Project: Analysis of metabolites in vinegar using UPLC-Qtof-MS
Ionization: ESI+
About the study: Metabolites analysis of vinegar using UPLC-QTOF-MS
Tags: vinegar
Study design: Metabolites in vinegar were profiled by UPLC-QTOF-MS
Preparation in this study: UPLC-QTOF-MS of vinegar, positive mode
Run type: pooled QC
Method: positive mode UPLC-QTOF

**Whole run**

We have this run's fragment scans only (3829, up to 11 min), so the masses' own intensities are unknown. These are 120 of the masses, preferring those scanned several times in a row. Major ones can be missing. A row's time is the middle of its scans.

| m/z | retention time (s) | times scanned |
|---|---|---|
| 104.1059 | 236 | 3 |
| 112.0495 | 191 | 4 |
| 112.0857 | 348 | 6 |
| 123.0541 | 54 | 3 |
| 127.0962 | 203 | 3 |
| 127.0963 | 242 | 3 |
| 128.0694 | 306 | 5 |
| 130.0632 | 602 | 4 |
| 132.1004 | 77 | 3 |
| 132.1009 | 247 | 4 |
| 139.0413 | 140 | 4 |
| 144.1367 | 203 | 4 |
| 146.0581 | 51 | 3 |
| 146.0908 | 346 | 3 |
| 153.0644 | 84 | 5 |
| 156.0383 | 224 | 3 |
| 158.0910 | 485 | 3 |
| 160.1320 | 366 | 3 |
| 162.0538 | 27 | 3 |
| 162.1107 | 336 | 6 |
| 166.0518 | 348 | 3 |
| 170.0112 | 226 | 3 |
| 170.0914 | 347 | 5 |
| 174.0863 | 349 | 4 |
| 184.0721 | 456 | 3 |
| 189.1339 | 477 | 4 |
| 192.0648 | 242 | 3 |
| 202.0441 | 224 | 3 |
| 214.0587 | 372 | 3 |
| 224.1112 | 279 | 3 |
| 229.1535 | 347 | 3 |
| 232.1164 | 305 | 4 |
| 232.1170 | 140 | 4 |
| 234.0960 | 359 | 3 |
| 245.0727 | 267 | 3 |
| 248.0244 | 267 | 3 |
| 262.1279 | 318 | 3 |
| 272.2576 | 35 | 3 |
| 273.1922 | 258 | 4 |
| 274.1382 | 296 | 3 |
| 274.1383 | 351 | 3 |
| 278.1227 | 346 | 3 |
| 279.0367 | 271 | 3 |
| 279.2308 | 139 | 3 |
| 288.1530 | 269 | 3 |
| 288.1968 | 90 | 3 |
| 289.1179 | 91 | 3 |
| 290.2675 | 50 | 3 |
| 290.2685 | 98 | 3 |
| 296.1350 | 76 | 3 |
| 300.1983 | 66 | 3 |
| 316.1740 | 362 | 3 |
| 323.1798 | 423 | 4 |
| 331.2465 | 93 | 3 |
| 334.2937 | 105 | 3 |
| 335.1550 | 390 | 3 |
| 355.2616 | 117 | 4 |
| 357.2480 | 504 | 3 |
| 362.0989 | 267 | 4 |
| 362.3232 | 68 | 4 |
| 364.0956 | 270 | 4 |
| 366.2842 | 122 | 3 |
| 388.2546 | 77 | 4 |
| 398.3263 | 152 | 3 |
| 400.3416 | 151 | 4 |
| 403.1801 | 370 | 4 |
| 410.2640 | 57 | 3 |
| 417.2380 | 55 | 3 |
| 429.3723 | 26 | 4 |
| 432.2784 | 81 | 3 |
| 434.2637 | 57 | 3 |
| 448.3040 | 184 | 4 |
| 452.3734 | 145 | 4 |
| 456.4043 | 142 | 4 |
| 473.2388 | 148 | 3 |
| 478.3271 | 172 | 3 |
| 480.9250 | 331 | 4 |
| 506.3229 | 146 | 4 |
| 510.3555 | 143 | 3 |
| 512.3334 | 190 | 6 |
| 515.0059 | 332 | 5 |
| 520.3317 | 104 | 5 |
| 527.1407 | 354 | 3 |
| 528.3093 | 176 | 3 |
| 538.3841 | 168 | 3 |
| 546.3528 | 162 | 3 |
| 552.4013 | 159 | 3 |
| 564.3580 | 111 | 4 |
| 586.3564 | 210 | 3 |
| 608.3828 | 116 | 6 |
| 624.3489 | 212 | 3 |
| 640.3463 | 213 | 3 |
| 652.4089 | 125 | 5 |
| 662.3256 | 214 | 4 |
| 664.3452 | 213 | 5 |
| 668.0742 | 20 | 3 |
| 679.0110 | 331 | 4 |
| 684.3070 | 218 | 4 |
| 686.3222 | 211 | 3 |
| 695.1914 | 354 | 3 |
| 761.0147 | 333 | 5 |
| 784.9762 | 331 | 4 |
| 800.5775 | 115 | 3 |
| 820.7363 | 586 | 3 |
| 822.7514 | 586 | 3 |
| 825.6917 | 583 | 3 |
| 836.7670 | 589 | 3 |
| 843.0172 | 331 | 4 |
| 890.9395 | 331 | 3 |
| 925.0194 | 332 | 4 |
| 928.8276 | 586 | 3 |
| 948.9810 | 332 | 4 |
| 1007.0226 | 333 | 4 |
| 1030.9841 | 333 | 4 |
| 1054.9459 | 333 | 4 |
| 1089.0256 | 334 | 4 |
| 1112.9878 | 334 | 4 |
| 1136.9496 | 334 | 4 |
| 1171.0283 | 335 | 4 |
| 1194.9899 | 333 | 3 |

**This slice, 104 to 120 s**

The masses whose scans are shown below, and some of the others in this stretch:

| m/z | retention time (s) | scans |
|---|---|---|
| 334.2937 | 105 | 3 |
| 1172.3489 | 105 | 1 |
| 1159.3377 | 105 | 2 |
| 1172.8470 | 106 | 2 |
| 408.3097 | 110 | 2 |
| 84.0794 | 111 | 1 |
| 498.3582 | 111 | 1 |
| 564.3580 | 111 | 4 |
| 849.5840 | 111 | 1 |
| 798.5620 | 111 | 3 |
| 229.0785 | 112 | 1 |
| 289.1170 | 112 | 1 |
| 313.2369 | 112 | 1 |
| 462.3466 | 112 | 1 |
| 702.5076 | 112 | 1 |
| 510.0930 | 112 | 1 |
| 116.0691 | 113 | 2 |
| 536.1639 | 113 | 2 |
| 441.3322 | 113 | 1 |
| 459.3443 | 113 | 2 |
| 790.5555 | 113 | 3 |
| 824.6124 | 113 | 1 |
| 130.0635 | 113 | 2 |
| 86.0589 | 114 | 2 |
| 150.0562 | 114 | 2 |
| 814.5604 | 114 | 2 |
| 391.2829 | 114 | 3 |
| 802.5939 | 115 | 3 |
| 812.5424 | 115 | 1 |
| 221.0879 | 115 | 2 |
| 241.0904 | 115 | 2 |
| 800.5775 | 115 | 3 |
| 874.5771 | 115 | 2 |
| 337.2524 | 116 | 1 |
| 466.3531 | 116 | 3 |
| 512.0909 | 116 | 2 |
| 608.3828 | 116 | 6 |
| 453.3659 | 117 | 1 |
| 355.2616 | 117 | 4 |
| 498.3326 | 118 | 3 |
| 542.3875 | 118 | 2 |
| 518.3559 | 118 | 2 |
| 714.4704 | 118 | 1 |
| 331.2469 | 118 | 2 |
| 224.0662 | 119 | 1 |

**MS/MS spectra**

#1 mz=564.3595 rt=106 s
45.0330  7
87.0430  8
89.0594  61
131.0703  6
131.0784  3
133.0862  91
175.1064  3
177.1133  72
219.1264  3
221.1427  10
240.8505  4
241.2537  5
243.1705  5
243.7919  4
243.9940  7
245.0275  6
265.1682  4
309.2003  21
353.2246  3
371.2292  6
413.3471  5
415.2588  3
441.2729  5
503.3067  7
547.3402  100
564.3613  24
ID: Ion formula C24H54NO13+; adduct and structure open. Class: Organooxygen compounds. A better scan would help confirm this.
Annotated peaks: 45.0330: C2H5O+; 87.0430: C4H7O2+; 89.0594: C4H9O2+; 131.0703: C6H11O3+; 133.0862: C6H13O3+; 241.2537: C16H33O+; 243.1705: C17H23O+; 245.0275: C9H9O8+; 371.2292: C16H35O9+; 503.3067: C22H47O12+ loss of C2H7NO; 564.3613: precursor

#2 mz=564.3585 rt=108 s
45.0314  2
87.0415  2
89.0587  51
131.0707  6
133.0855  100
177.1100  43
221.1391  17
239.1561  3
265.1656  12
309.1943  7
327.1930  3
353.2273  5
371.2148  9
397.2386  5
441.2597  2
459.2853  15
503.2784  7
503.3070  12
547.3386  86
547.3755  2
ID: C24H50O13, seen as [M+NH4]+; assigned to dodecaethylene glycol, OCCOCCOCCOCCOCCOCCOCCOCCOCCOCCOCCOCCO.
Annotated peaks: 89.0587: C4H9O2+; 131.0707: C6H11O3+; 133.0855: C6H13O3+; 177.1100: C8H17O4+; 221.1391: C10H21O5+; 503.3070: C22H47O12+ loss of C2H7NO
Candidates for C24H50O13 [M+NH4]+, with the chance of each: dodecaethylene glycol, OCCOCCOCCOCCOCCOCCOCCOCCOCCOCCOCCOCCO, p=0.92; none of these, p=0.08

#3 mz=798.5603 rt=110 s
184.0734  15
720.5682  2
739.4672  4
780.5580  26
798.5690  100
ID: Ion formula probably C44H81NO9P+.
Annotated peaks: 780.5580: C44H79NO8P+ loss of H2O; 798.5690: precursor

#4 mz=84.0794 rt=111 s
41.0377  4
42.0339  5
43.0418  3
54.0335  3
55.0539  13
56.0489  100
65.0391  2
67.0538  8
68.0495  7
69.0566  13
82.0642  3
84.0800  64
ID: Losses from the precursor: C2H4 to 56.0489. Tentative formulas, best first: C5H10N+ 0.73. The first would be C5H9N as [M+H]+. Under C5H10N+: fragment formulas: 68.0495 C4H6N+, 67.0538 C5H7+, 56.0489 C3H6N+, 55.0539 C4H7+, 42.0339 C2H4N+, 41.0377 C3H5+.

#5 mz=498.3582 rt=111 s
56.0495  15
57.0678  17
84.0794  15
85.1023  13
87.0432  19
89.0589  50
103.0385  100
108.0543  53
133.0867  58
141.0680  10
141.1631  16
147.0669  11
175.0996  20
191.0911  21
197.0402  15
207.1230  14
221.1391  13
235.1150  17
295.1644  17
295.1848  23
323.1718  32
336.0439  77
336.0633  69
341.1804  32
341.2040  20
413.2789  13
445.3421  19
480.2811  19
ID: Low-mass fragments fit 141.1631 C10H21+, 89.0589 C4H9O2+, 87.0432 C4H7O2+, 85.1023 C6H13+, 84.0794 C5H10N+, 57.0678 C4H9+, 56.0495 C3H6N+.

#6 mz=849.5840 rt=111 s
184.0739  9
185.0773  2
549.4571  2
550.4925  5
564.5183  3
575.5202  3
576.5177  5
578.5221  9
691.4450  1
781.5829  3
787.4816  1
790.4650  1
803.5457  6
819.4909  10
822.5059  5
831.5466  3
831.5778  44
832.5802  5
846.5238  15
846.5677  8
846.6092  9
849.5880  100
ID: Losses from the precursor: H2O to 831.5778, C2H6O to 803.5457.

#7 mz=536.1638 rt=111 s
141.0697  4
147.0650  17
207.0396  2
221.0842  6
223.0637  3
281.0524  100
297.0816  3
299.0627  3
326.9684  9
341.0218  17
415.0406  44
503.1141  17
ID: Likely siloxane background ion.

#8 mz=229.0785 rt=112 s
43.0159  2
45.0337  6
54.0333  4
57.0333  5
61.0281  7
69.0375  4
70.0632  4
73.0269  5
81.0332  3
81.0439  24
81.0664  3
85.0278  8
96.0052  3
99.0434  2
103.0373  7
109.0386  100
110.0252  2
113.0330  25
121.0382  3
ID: Low-mass fragments fit 103.0373 C4H7O3+, 73.0269 C3H5O2+, 61.0281 C2H5O2+, 57.0333 C3H5O+, 45.0337 C2H5O+. Tentative formulas, best first: C7H14N2NaO5+ 0.11.

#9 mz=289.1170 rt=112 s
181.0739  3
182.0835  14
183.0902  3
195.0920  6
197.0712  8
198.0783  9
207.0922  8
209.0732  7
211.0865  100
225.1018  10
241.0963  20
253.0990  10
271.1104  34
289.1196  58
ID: C15H17N2O4+; most likely C15H16N2O4 as [M+H]+. No structure assigned.
Annotated peaks: 195.0920: C13H11N2+ loss of C2H6O4; 197.0712: C12H9N2O+ loss of C3H8O3; 207.0922: C14H11N2+; 211.0865: C13H11N2O+ loss of C2H6O3; 225.1018: C14H13N2O+ loss of CH2O2 + H2O; 241.0963: C14H13N2O2+ loss of CH4O2; 253.0990: C15H13N2O2+ loss of 2 H2O; 289.1196: precursor
Candidates for C15H16N2O4 [M+H]+, with the chance of each: OCC(O)C(O)C(O)c1nccc2c1[nH]c1ccccc12 (in silico), p=0.16; none of these, p=0.84

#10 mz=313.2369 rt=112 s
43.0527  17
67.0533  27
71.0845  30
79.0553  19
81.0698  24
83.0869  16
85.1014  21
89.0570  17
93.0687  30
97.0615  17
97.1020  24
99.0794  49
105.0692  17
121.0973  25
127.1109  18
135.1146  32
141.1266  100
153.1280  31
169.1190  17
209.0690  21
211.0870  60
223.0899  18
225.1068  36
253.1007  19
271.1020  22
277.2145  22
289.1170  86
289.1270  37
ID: Ion formula probably C18H33O4+.
Annotated peaks: 43.0527: C3H7+; 67.0533: C5H7+; 71.0845: C5H11+; 79.0553: C6H7+; 81.0698: C6H9+; 83.0869: C6H11+; 85.1014: C6H13+; 93.0687: C7H9+; 97.1020: C7H13+; 99.0794: C6H11O+; 105.0692: C8H9+; 127.1109: C8H15O+; 135.1146: C10H15+; 141.1266: C9H17O+; 153.1280: C10H17O+; 277.2145: C18H29O2+ loss of 2 H2O

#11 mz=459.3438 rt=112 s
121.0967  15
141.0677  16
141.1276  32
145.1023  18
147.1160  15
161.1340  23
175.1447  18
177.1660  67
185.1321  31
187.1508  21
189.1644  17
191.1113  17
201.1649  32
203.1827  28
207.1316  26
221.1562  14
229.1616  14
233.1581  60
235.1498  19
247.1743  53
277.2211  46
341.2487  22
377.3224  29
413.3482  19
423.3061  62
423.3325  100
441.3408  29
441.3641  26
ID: Ion formula probably C29H47O4+. Much of the strong signal is not assigned to this ion.

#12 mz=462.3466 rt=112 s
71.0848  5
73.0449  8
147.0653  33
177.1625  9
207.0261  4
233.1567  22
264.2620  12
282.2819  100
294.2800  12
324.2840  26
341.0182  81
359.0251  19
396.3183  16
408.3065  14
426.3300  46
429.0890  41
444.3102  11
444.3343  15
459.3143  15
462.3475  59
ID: Losses from the precursor: H2O to 444.3343, 2 H2O to 426.3300, C6H12O6 to 282.2819.

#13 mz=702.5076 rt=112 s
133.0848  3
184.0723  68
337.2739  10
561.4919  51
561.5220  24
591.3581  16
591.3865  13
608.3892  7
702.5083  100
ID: Ion formula C38H73NO8P+; adduct and structure open. Class: Glycerophospholipids.
Annotated peaks: 184.0723: C5H15NO4P+; 337.2739: C21H37O3+; 561.5220: C37H69O3+; 702.5083: precursor

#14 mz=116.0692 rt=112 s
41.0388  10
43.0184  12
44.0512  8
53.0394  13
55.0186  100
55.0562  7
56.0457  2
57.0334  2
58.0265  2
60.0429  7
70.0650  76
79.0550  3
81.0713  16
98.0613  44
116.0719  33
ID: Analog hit: 1-(2-Hydroxyethyl)pyrrolidin-2-one | O=C1CCCN1CCO | [M+H]+ | delta -14.0157 | -CH2. Likely C5H9NO2, observed as [M+H]+. Probably one CH2 fewer (demethylated form or lower homolog); the site is not known. The formula is firmer than the structure.
Annotated peaks: 41.0388: C3H5+ loss of C2H5NO2; 53.0394: C4H5+ loss of CH5NO2; 55.0186: C3H3O+ loss of C2H7NO; 70.0650: C4H8N+ loss of CH2O2; 98.0613: C5H8NO+ loss of H2O; 116.0719: precursor

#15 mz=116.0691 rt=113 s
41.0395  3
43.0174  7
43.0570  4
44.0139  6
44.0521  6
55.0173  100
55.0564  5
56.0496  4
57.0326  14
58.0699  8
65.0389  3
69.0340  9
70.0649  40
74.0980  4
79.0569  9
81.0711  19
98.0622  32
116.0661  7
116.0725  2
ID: C5H10NO2+; most likely C5H9NO2 as [M+H]+. No structure assigned.
Annotated peaks: 43.0174: C2H3O+ loss of C3H7NO; 44.0139: CH2NO+ loss of C4H8O; 55.0173: C3H3O+ loss of C2H7NO; 57.0326: C3H5O+ loss of C2H5NO; 69.0340: C4H5O+ loss of CH5NO; 70.0649: C4H8N+ loss of CH2O2
Candidates for C5H9NO2 [M+H]+, with the chance of each: 5-(hydroxymethyl)pyrrolidin-2-one, O=C1CCC(CO)N1, p=0.07; 5-iminopentanoic acid, N=CCCCC(=O)O, p=0.04; none of these, p=0.89

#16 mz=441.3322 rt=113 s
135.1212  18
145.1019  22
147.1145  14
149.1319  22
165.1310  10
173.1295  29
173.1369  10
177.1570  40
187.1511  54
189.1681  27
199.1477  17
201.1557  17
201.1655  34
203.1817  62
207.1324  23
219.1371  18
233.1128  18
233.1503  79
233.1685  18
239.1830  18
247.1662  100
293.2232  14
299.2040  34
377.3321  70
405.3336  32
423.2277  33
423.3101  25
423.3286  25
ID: Ion formula probably C29H45O3+. Another ion of the same compound would help confirm this.

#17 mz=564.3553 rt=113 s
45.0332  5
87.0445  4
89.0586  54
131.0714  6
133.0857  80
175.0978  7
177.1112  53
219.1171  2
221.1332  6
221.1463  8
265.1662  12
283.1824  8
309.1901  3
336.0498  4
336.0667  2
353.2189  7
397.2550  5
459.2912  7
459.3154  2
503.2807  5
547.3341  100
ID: C24H50O13, [M+NH4]+: dodecaethylene glycol or an isomer (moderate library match). OCCOCCOCCOCCOCCOCCOCCOCCOCCOCCOCCOCCO.
Annotated peaks: 87.0445: C4H7O2+; 89.0586: C4H9O2+; 131.0714: C6H11O3+; 133.0857: C6H13O3+; 177.1112: C8H17O4+; 221.1332: C17H17+; 309.1901: C14H29O7+; 547.3341: C24H51O13+ loss of NH3

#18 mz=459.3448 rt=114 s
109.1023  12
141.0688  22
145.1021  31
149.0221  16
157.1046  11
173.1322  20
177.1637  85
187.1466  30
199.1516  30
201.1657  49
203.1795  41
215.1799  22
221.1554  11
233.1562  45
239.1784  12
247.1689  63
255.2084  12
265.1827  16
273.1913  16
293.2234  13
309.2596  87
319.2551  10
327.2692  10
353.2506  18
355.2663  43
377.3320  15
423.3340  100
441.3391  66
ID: Ion formula C29H47O4+; adduct and structure open.
Annotated peaks: 109.1023: C8H13+; 141.0688: C11H9+; 145.1021: C11H13+; 149.0221: C8H5O3+; 173.1322: C13H17+; 177.1637: C13H21+; 187.1466: C14H19+; 203.1795: C15H23+; 215.1799: C16H23+; 239.1784: C18H23+; 247.1689: C16H23O2+; 255.2084: C19H27+; 309.2596: C23H33+; 327.2692: C23H35O+; 441.3391: C29H45O3+ loss of H2O

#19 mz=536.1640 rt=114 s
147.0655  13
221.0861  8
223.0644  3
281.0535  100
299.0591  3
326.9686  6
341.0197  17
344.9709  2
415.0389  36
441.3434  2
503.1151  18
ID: Likely siloxane background ion.

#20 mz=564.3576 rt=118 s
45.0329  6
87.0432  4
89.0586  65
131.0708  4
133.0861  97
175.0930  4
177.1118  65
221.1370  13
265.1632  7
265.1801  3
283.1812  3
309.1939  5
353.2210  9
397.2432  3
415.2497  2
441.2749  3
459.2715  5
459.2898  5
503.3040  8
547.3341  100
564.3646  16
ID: [M+NH4]+ of C24H50O13. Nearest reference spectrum dodecaethylene glycol, OCCOCCOCCOCCOCCOCCOCCOCCOCCOCCOCCOCCO; the fit is partial, so an isomer is as likely.
Annotated peaks: 87.0432: C4H7O2+; 89.0586: C4H9O2+; 131.0708: C6H11O3+; 133.0861: C6H13O3+; 177.1118: C8H17O4+; 221.1370: C10H21O5+; 265.1632: C12H25O6+; 503.3040: C22H47O12+ loss of C2H7NO; 547.3341: C24H51O13+ loss of NH3

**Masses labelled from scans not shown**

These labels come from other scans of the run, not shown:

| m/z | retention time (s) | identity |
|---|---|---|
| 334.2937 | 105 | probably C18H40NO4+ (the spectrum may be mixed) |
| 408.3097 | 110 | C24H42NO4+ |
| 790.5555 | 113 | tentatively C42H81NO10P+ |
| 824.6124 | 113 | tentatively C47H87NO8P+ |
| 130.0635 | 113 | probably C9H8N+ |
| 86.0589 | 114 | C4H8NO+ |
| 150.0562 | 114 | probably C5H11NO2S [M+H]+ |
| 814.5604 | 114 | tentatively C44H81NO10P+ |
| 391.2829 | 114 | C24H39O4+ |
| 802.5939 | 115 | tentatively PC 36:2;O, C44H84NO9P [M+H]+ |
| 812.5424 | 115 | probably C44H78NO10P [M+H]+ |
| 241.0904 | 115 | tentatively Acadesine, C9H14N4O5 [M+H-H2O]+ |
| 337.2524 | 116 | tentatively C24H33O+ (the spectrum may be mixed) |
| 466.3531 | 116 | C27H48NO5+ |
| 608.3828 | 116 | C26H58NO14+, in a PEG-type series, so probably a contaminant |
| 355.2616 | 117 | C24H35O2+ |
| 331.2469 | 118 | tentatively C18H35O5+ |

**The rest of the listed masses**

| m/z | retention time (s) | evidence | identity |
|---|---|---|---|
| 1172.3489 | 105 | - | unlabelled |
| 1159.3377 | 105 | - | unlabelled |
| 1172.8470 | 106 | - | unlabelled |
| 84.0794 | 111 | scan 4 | unlabelled |
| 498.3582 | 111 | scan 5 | unlabelled |
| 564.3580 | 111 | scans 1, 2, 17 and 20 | dodecaethylene glycol, C24H50O13 [M+NH4]+, usually a lab contaminant |
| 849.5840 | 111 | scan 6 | unlabelled |
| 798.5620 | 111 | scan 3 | tentatively C44H81NO9P+ |
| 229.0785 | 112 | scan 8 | unlabelled |
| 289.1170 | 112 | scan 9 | probably C15H16N2O4 [M+H]+ |
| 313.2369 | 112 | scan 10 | tentatively C18H33O4+ |
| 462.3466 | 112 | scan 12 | unlabelled |
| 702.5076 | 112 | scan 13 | C38H73NO8P+ |
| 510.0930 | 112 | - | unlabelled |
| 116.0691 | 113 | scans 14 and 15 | probably C5H9NO2 [M+H]+ |
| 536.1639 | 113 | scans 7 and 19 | probably a siloxane background ion |
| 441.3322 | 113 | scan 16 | tentatively C29H45O3+ |
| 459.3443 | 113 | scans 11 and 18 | tentatively C29H47O4+ (the spectrum may be mixed) |
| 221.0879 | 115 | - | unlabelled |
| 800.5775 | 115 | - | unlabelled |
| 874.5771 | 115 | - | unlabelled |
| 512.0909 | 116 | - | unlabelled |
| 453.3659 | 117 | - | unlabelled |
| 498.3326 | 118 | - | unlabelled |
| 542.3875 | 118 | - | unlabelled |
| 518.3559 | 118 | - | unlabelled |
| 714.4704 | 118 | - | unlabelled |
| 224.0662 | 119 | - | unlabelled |